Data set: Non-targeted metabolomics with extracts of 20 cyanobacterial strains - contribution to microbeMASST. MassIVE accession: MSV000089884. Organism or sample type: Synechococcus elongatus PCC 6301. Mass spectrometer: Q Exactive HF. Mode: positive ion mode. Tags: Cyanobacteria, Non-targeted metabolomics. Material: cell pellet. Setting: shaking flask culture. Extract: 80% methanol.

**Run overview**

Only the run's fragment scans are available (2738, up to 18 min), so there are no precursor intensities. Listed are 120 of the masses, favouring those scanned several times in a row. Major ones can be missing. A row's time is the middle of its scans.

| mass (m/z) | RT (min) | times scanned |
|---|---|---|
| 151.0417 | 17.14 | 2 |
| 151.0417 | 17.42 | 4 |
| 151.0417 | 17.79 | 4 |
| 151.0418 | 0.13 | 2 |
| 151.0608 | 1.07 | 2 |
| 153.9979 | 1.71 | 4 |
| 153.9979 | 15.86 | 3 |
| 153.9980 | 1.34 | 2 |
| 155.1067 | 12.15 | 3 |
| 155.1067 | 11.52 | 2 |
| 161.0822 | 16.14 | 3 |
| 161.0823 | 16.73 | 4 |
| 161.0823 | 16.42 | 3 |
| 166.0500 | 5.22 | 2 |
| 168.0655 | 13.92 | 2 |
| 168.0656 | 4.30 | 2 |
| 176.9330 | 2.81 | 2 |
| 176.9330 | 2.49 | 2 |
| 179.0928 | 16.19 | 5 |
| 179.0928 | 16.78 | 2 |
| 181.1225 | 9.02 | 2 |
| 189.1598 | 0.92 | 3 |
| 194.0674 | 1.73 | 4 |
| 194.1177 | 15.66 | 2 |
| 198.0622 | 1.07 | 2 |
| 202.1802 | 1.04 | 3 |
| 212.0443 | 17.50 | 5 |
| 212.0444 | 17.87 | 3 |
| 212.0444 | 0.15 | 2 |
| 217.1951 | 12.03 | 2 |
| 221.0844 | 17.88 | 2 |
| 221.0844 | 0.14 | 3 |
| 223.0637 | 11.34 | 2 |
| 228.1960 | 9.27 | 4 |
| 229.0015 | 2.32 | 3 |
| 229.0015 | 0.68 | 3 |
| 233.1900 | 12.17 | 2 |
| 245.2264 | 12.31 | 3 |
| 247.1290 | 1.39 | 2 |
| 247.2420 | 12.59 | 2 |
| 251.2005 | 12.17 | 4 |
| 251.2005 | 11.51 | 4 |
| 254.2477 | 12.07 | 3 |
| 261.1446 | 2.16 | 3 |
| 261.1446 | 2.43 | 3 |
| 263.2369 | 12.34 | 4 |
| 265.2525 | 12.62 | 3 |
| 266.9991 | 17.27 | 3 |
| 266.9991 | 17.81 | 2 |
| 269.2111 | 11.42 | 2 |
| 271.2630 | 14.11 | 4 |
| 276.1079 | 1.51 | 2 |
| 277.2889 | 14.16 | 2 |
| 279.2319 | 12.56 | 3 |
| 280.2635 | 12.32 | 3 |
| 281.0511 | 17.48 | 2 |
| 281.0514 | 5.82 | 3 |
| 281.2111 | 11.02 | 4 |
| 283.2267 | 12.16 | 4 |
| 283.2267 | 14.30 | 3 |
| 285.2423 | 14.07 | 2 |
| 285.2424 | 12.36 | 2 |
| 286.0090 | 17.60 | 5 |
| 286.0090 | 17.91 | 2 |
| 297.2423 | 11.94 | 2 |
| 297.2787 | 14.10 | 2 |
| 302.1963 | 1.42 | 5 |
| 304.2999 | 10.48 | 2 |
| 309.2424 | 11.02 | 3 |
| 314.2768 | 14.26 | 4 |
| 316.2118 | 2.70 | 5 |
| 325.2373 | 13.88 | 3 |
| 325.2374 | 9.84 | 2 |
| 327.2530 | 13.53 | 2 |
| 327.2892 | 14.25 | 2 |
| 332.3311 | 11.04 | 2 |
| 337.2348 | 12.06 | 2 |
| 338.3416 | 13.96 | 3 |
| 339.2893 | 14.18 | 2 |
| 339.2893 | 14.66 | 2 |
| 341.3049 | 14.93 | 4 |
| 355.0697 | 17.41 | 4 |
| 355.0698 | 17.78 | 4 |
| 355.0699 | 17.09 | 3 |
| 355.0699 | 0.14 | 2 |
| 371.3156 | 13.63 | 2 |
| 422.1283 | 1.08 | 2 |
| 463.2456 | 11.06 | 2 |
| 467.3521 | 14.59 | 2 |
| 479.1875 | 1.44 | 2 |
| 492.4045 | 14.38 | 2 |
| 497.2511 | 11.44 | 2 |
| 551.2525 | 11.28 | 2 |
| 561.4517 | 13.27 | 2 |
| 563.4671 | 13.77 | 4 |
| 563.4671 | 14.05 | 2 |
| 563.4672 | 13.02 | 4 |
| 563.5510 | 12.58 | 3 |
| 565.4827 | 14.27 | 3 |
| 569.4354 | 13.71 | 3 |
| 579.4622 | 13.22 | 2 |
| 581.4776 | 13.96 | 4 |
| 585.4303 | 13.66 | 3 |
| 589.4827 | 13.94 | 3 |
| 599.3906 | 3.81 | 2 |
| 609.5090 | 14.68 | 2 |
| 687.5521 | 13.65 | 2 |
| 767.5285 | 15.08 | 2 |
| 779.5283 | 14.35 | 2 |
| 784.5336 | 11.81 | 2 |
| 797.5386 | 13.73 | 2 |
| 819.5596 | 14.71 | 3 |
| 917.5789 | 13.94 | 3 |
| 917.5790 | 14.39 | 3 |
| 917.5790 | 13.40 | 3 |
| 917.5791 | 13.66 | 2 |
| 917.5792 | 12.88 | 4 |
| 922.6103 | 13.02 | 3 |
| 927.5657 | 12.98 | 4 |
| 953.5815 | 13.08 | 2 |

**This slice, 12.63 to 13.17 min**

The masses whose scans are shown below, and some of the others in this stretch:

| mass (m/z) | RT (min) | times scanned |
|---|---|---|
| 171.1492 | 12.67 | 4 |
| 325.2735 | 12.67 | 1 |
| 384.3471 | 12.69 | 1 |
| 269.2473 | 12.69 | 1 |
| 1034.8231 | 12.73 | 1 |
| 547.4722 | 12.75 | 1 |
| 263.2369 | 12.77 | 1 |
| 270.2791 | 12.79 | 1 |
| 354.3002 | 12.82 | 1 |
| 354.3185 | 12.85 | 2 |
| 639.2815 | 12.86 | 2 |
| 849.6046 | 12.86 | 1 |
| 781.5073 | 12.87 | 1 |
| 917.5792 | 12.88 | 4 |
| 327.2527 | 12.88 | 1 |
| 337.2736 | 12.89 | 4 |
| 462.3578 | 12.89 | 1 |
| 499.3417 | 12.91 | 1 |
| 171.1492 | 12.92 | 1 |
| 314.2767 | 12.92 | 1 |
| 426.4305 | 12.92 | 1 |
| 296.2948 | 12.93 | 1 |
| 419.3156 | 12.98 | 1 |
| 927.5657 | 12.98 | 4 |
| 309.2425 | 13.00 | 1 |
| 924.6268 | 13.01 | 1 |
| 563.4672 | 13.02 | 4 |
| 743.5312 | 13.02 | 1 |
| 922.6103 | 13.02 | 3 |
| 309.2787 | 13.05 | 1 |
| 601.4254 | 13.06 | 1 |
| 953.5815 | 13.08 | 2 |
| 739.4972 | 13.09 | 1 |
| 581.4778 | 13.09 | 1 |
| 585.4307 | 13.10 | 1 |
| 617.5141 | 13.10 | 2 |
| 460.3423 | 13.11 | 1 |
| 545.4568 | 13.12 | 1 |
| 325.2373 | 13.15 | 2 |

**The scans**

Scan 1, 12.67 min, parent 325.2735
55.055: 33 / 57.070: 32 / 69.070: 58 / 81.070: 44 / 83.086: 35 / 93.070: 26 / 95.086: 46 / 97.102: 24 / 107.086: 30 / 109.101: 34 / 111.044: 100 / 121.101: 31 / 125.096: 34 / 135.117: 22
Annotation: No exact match. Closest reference: FA 16:1 ([M+H]+ 255.2319), shifted by +70.0419 (+C4H6O). Ion C20H37O3+, neutral C20H36O3. Treat the relationship as a lead only.
Fragment ions: 55.055 = C4H7+; 57.070 = C4H9+; 69.070 = C5H9+; 81.070 = C6H9+; 83.086 = C6H11+; 93.070 = C7H9+; 95.086 = C7H11+; 97.102 = C7H13+; 107.086 = C8H11+; 109.101 = C8H13+; 121.101 = C9H13+; 125.096 = C8H13O+; 135.117 = C10H15+

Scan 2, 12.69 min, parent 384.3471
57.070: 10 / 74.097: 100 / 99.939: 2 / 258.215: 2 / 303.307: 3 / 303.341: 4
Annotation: Ion formula C23H46NO3+; adduct and structure open.
Fragment ions: 57.070 = C4H9+; 74.097 = C4H12N+

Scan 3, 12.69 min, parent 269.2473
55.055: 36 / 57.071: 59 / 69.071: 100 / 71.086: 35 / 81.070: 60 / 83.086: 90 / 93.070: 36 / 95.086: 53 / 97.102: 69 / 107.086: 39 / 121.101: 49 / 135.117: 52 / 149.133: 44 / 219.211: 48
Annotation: Ion formula C17H33O2+; adduct and structure open. Likely class: Fatty Acyls.
Candidates for C17H34O3 [M+H-H2O]+, with the chance of each: 0.07 methyl 7-hydroxyhexadecanoate, CCCCCCCCCC(O)CCCCCC(=O)OC; 0.07 methyl 10-hydroxyhexadecanoate, CCCCCCC(O)CCCCCCCCC(=O)OC; 0.06 methyl 8-hydroxyhexadecanoate, CCCCCCCCC(O)CCCCCCC(=O)OC; 0.05 methyl 6-hydroxyhexadecanoate, CCCCCCCCCCC(O)CCCCC(=O)OC; 0.03 methyl 9-hydroxyhexadecanoate, CCCCCCCC(O)CCCCCCCC(=O)OC; 0.72 none of these
Fragment ions: 55.055 = C4H7+; 57.071 = C4H9+; 69.071 = C5H9+; 71.086 = C5H11+; 81.070 = C6H9+; 83.086 = C6H11+; 93.070 = C7H9+; 95.086 = C7H11+; 97.102 = C7H13+; 107.086 = C8H11+; 121.101 = C9H13+; 135.117 = C10H15+; 219.211 = C16H27+

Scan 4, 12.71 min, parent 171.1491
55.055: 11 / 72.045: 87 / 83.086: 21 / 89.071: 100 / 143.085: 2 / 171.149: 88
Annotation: Ion C9H19N2O+, likely [M+H]+ of C9H18N2O; structure open.
Candidates for C9H18N2O [M+H]+, with the chance of each: 0.28 3-Cyclohexyl-1,1-dimethylurea, CN(C)C(=O)NC1CCCCC1; 0.72 none of these
Fragment ions: 55.055 = C4H7+; 72.045 = C3H6NO+; 83.086 = C6H11+; 89.071 = C3H9N2O+; 171.149 = C9H19N2O+ (precursor)

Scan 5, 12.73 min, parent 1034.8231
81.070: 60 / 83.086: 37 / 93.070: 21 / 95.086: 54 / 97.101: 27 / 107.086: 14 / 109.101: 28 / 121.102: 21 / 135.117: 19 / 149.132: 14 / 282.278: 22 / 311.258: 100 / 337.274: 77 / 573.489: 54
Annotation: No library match. No formula scored well. Small ions: 135.117 C10H15+, 121.102 C9H13+, 109.101 C8H13+, 107.086 C8H11+, 97.101 C7H13+, 95.086 C7H11+, 93.070 C7H9+, 83.086 C6H11+, 81.070 C6H9+.

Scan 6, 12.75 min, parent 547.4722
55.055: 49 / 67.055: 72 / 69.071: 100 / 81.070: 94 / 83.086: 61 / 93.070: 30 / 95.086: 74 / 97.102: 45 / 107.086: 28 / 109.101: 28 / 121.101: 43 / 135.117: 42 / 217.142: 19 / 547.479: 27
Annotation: Ion C35H63O4+, likely [M+H-H2O]+ of C35H64O5; structure open. Likely class: Glycerolipids.
Fragment ions: 55.055 = C4H7+; 67.055 = C5H7+; 69.071 = C5H9+; 81.070 = C6H9+; 83.086 = C6H11+; 93.070 = C7H9+; 95.086 = C7H11+; 97.102 = C7H13+; 107.086 = C8H11+; 109.101 = C8H13+; 121.101 = C9H13+; 135.117 = C10H15+; 547.479 = C35H63O4+ (precursor)

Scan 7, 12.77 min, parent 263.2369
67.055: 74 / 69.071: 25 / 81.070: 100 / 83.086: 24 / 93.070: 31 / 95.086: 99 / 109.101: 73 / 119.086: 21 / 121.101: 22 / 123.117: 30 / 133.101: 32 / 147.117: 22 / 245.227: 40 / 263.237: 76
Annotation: Ion formula C18H31O+; adduct and structure open. Likely class: Fatty Acyls.
Fragment ions: 67.055 = C5H7+; 69.071 = C5H9+; 81.070 = C6H9+; 83.086 = C6H11+; 93.070 = C7H9+; 95.086 = C7H11+; 109.101 = C8H13+; 119.086 = C9H11+; 121.101 = C9H13+; 123.117 = C9H15+; 133.101 = C10H13+; 147.117 = C11H15+; 245.227 = C18H29+; 263.237 = C18H31O+ (precursor)

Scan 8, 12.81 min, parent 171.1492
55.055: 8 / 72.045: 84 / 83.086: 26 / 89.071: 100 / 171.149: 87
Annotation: Ion C9H19N2O+, likely [M+H]+ of C9H18N2O; structure open.
Candidates for C9H18N2O [M+H]+, with the chance of each: 0.28 3-Cyclohexyl-1,1-dimethylurea, CN(C)C(=O)NC1CCCCC1; 0.72 none of these
Fragment ions: 55.055 = C4H7+; 72.045 = C3H6NO+; 83.086 = C6H11+; 89.071 = C3H9N2O+; 171.149 = C9H19N2O+ (precursor)

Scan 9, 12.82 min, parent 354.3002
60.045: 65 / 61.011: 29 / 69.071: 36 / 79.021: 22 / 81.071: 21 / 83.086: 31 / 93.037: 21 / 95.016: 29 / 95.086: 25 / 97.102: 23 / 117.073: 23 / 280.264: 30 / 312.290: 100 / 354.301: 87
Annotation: Ion C21H40NO3+, likely [M+H]+ of C21H39NO3; structure open. Likely class: Fatty Acyls.
Candidates, with the chance of each: 0.18 methyl 10-acetamido-9-hydroxyoctadecanoate, CCCCCCCCC(NC(C)=O)C(O)CCCCCCCC(=O)OC as [M+H-H2O]+; 0.08 CCCCCCCCC1N=C(C)OC1CCCCCCCC(=O)OC as [M+H]+; 0.07 methyl 8-[(2S,3R)-1-acetyl-3-octylaziridin-2-yl]octanoate, CCCCCCCCC1C(CCCCCCCC(=O)OC)N1C(C)=O as [M+H]+; 0.06 CCCCCCCCC1OC(C)=NC1CCCCCCCC(=O)OC as [M+H]+; 0.61 none of these
Fragment ions: 60.045 = C2H6NO+; 69.071 = C5H9+; 81.071 = C6H9+; 83.086 = C6H11+; 95.086 = C7H11+; 97.102 = C7H13+; 280.264 = C18H34NO+; 312.290 = C19H38NO2+; 354.301 = C21H40NO3+ (precursor)

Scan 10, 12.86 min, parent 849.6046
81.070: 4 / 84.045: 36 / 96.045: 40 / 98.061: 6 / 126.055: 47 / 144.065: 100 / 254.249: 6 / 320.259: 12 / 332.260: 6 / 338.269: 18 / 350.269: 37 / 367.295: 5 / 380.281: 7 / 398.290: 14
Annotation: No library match. No formula scored well. Small ions: 126.055 C6H8NO2+, 98.061 C5H8NO+, 96.045 C5H6NO+, 84.045 C4H6NO+. Commonly read as 84.045 (glutamate or glutamine fragment), though other structures fit.

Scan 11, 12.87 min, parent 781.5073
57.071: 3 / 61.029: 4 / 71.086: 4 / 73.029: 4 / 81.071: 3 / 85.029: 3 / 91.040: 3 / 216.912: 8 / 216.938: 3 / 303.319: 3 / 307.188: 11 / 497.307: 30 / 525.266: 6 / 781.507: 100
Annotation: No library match. No formula scored well. Small ions: 91.040 C3H7O3+, 85.029 C4H5O2+, 81.071 C6H9+, 71.086 C5H11+, 61.029 C2H5O2+, 57.071 C4H9+.

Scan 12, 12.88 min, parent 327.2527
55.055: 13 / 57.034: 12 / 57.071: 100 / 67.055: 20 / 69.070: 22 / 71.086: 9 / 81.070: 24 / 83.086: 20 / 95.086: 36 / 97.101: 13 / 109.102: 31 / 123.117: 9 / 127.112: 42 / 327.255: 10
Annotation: Ion formula C19H35O4+; adduct and structure open.
Fragment ions: 55.055 = C4H7+; 57.034 = C3H5O+; 57.071 = C4H9+; 67.055 = C5H7+; 69.070 = C5H9+; 71.086 = C5H11+; 81.070 = C6H9+; 83.086 = C6H11+; 95.086 = C7H11+; 97.101 = C7H13+; 109.102 = C8H13+; 123.117 = C9H15+; 127.112 = C8H15O+; 327.255 = C19H35O4+ (precursor)

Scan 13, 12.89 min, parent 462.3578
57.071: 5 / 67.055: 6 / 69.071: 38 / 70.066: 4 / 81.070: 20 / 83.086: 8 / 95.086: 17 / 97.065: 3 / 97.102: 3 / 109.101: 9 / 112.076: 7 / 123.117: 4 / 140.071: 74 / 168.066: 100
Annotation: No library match. No formula scored well. Small ions: 140.071 C7H10NO2+, 112.076 C6H10NO+, 109.101 C8H13+, 95.086 C7H11+, 83.086 C6H11+, 81.070 C6H9+, 69.071 C5H9+, 67.055 C5H7+.

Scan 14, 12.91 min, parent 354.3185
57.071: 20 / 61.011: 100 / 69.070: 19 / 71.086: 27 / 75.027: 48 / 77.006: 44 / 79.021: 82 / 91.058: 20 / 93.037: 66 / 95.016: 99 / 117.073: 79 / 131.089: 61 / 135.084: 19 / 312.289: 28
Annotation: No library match. No formula scored well. Small ions: 71.086 C5H11+, 69.070 C5H9+.

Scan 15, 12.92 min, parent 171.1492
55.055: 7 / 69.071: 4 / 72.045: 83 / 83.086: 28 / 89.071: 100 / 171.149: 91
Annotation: Ion C9H19N2O+, likely [M+H]+ of C9H18N2O; structure open.
Candidates for C9H18N2O [M+H]+, with the chance of each: 0.28 3-Cyclohexyl-1,1-dimethylurea, CN(C)C(=O)NC1CCCCC1; 0.72 none of these
Fragment ions: 55.055 = C4H7+; 69.071 = C5H9+; 72.045 = C3H6NO+; 83.086 = C6H11+; 89.071 = C3H9N2O+; 171.149 = C9H19N2O+ (precursor)

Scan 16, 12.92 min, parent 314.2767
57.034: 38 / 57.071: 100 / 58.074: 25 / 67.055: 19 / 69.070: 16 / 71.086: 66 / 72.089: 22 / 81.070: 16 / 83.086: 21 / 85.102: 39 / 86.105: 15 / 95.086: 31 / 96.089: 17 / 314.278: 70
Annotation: Probably MG 16:0, C19H38O4, as [M+H-H2O]+. The selected precursor is its M+1 isotope peak.

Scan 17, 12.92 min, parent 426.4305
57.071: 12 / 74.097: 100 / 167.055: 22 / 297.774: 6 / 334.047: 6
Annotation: Tentative composition C27H56NO2+.
Candidates for C27H52O2 [M+NH4]+, with the chance of each: 0.12 nonyl (Z)-octadec-9-enoate, CCCCCCCCC=CCCCCCCCC(=O)OCCCCCCCCC; 0.88 none of these
Fragment ions: 57.071 = C4H9+; 74.097 = C4H12N+

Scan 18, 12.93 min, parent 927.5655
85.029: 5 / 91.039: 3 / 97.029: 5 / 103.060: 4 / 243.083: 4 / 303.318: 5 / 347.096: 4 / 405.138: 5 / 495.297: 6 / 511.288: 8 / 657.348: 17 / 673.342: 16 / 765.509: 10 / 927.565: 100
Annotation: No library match. No formula scored well. Small ions: 97.029 C5H5O2+, 91.039 C3H7O3+, 85.029 C4H5O2+.

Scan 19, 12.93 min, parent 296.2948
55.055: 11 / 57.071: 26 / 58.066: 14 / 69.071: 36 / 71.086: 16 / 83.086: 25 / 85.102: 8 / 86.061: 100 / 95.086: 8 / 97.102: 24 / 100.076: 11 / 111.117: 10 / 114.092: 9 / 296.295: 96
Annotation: Ion C19H38NO+, likely [M+H]+ of C19H37NO; structure open.
Fragment ions: 55.055 = C4H7+; 57.071 = C4H9+; 58.066 = C3H8N+; 69.071 = C5H9+; 71.086 = C5H11+; 83.086 = C6H11+; 85.102 = C6H13+; 86.061 = C4H8NO+; 95.086 = C7H11+; 97.102 = C7H13+; 100.076 = C5H10NO+; 111.117 = C8H15+; 114.092 = C6H12NO+; 296.295 = C19H38NO+ (precursor)

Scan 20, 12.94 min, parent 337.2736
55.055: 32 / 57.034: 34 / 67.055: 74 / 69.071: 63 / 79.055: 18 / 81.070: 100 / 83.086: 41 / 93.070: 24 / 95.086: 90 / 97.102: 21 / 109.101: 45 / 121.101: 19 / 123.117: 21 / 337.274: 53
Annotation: Probably MG 18:2, C21H38O4, as [M+H-H2O]+.
Fragment ions: 55.055 = C4H7+; 57.034 = C3H5O+; 67.055 = C5H7+; 69.071 = C5H9+; 79.055 = C6H7+; 81.070 = C6H9+; 83.086 = C6H11+; 93.070 = C7H9+; 95.086 = C7H11+; 97.102 = C7H13+; 109.101 = C8H13+; 121.101 = C9H13+; 123.117 = C9H15+; 337.274 = C21H37O3+ (precursor)

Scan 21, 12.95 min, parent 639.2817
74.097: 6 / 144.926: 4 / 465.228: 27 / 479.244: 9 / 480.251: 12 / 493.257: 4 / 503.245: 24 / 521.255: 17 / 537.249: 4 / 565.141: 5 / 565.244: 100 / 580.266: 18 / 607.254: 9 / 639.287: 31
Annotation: Tentative composition C36H39N4O7+.

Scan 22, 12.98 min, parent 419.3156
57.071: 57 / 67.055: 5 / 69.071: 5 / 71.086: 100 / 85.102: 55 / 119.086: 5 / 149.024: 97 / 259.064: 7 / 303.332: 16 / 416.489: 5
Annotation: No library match. No formula scored well. Small ions: 85.102 C6H13+, 71.086 C5H11+, 67.055 C5H7+.

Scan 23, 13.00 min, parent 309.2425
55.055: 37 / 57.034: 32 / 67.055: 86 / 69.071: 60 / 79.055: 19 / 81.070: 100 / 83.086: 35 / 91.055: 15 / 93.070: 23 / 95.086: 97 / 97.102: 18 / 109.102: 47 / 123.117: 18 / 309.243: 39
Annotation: Ion formula C19H33O3+; adduct and structure open.
Fragment ions: 55.055 = C4H7+; 57.034 = C3H5O+; 67.055 = C5H7+; 69.071 = C5H9+; 79.055 = C6H7+; 81.070 = C6H9+; 83.086 = C6H11+; 91.055 = C7H7+; 93.070 = C7H9+; 95.086 = C7H11+; 97.102 = C7H13+; 109.102 = C8H13+; 123.117 = C9H15+; 309.243 = C19H33O3+ (precursor)

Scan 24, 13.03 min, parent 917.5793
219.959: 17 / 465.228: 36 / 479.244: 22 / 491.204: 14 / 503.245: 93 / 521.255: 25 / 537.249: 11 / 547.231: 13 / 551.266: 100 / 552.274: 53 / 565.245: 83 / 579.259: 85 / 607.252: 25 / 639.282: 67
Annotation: Tentative composition C56H77N4O7+.
Candidates for C56H76N4O7 [M+H]+, with the chance of each: 0.27 C=Cc1c(C)c2cc3nc(c4c5nc(cc6[nH]c(cc1[nH]2)c(C)c6CC)C(C)=C5C(=O)OC4(OC)C(=O)OC)C(CCC(=O)OCC=C(C)CCCC(C)CCCC(C)CCCC(C)C)C3C; 0.04 C=Cc1c2[nH]c(c1C)C=C1N=C(C(=C(O)C(=O)OC)C3=NC(=CC4=NC(=C2)C(C)=C4CC)C(C)=C3C(=O)OC)C(CCC(=O)OCC=C(C)CCCC(C)CCCC(C)CCCC(C)C)C1C; 0.69 none of these
Fragment ions: 465.228 = C28H33O6+; 479.244 = C29H35O6+; 491.204 = C36H27O2+; 521.255 = C31H37O7+; 537.249 = C29H35N3O7+•; 551.266 = C33H35N4O4+; 552.274 = C33H36N4O4+•; 565.245 = C33H33N4O5+; 639.282 = C36H39N4O7+

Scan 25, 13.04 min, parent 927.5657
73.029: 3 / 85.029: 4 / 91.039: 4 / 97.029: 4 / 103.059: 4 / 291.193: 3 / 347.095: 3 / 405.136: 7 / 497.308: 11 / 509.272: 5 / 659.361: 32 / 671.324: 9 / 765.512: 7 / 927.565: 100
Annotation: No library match. No formula scored well. Small ions: 97.029 C5H5O2+, 91.039 C3H7O3+, 85.029 C4H5O2+, 73.029 C3H5O2+.

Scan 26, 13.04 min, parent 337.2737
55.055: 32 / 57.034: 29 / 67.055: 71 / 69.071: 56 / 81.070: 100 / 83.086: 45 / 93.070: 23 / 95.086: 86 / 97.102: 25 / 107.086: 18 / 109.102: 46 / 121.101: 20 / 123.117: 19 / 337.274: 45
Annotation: Probably MG 18:2, C21H38O4, as [M+H-H2O]+.
Fragment ions: 55.055 = C4H7+; 57.034 = C3H5O+; 67.055 = C5H7+; 69.071 = C5H9+; 81.070 = C6H9+; 83.086 = C6H11+; 93.070 = C7H9+; 95.086 = C7H11+; 97.102 = C7H13+; 107.086 = C8H11+; 109.102 = C8H13+; 121.101 = C9H13+; 123.117 = C9H15+; 337.274 = C21H37O3+ (precursor)

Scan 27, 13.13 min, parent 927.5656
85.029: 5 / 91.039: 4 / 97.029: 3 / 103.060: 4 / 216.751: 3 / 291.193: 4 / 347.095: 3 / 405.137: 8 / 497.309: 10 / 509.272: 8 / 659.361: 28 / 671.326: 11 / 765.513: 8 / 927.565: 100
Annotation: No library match. No formula scored well. Small ions: 97.029 C5H5O2+, 91.039 C3H7O3+, 85.029 C4H5O2+.

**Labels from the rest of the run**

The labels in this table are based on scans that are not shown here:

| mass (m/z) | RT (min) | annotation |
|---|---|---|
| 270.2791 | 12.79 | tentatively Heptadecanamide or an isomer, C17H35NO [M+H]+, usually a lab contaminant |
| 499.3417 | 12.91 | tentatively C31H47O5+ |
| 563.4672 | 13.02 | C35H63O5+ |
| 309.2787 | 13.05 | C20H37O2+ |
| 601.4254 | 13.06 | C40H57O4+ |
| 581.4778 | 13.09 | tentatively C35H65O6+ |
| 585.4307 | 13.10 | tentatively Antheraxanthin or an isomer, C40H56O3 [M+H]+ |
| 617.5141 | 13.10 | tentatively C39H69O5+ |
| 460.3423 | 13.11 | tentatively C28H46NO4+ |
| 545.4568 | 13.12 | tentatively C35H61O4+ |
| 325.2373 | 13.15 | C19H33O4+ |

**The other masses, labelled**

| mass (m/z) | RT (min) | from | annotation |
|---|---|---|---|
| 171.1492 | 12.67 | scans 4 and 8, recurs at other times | probably C9H18N2O [M+H]+ (perhaps background, or a peak's tail) |
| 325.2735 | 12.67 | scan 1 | probably C20H36O3 [M+H]+ |
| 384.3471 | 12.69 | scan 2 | C23H46NO3+ |
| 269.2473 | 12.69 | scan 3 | C17H33O2+ |
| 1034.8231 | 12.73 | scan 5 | no label |
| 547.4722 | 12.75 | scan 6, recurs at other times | probably C35H64O5 [M+H-H2O]+ (perhaps background, or a peak's tail) |
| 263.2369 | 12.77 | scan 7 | C18H31O+ |
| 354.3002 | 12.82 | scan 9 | probably C21H39NO3 [M+H]+ |
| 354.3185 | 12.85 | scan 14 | no label |
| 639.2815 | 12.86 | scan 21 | tentatively C36H39N4O7+ |
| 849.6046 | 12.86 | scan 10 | no label |
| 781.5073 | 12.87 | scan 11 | no label |
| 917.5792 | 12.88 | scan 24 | tentatively C56H77N4O7+ |
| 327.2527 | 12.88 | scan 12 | C19H35O4+ |
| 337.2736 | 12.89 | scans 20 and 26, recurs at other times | likely MG 18:2, C21H38O4 [M+H-H2O]+ (perhaps background, or a peak's tail) |
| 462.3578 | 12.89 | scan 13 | no label |
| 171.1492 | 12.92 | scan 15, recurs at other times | probably C9H18N2O [M+H]+ (perhaps background, or a peak's tail) |
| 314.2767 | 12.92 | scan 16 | perhaps an isotope peak of C19H37O3+ |
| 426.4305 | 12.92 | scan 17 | tentatively C27H56NO2+ |
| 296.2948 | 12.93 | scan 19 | probably C19H37NO [M+H]+ |
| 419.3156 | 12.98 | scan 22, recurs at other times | no label (perhaps background, or a peak's tail) |
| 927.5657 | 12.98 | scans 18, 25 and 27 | no label |
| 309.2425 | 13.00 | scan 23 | C19H33O3+ |
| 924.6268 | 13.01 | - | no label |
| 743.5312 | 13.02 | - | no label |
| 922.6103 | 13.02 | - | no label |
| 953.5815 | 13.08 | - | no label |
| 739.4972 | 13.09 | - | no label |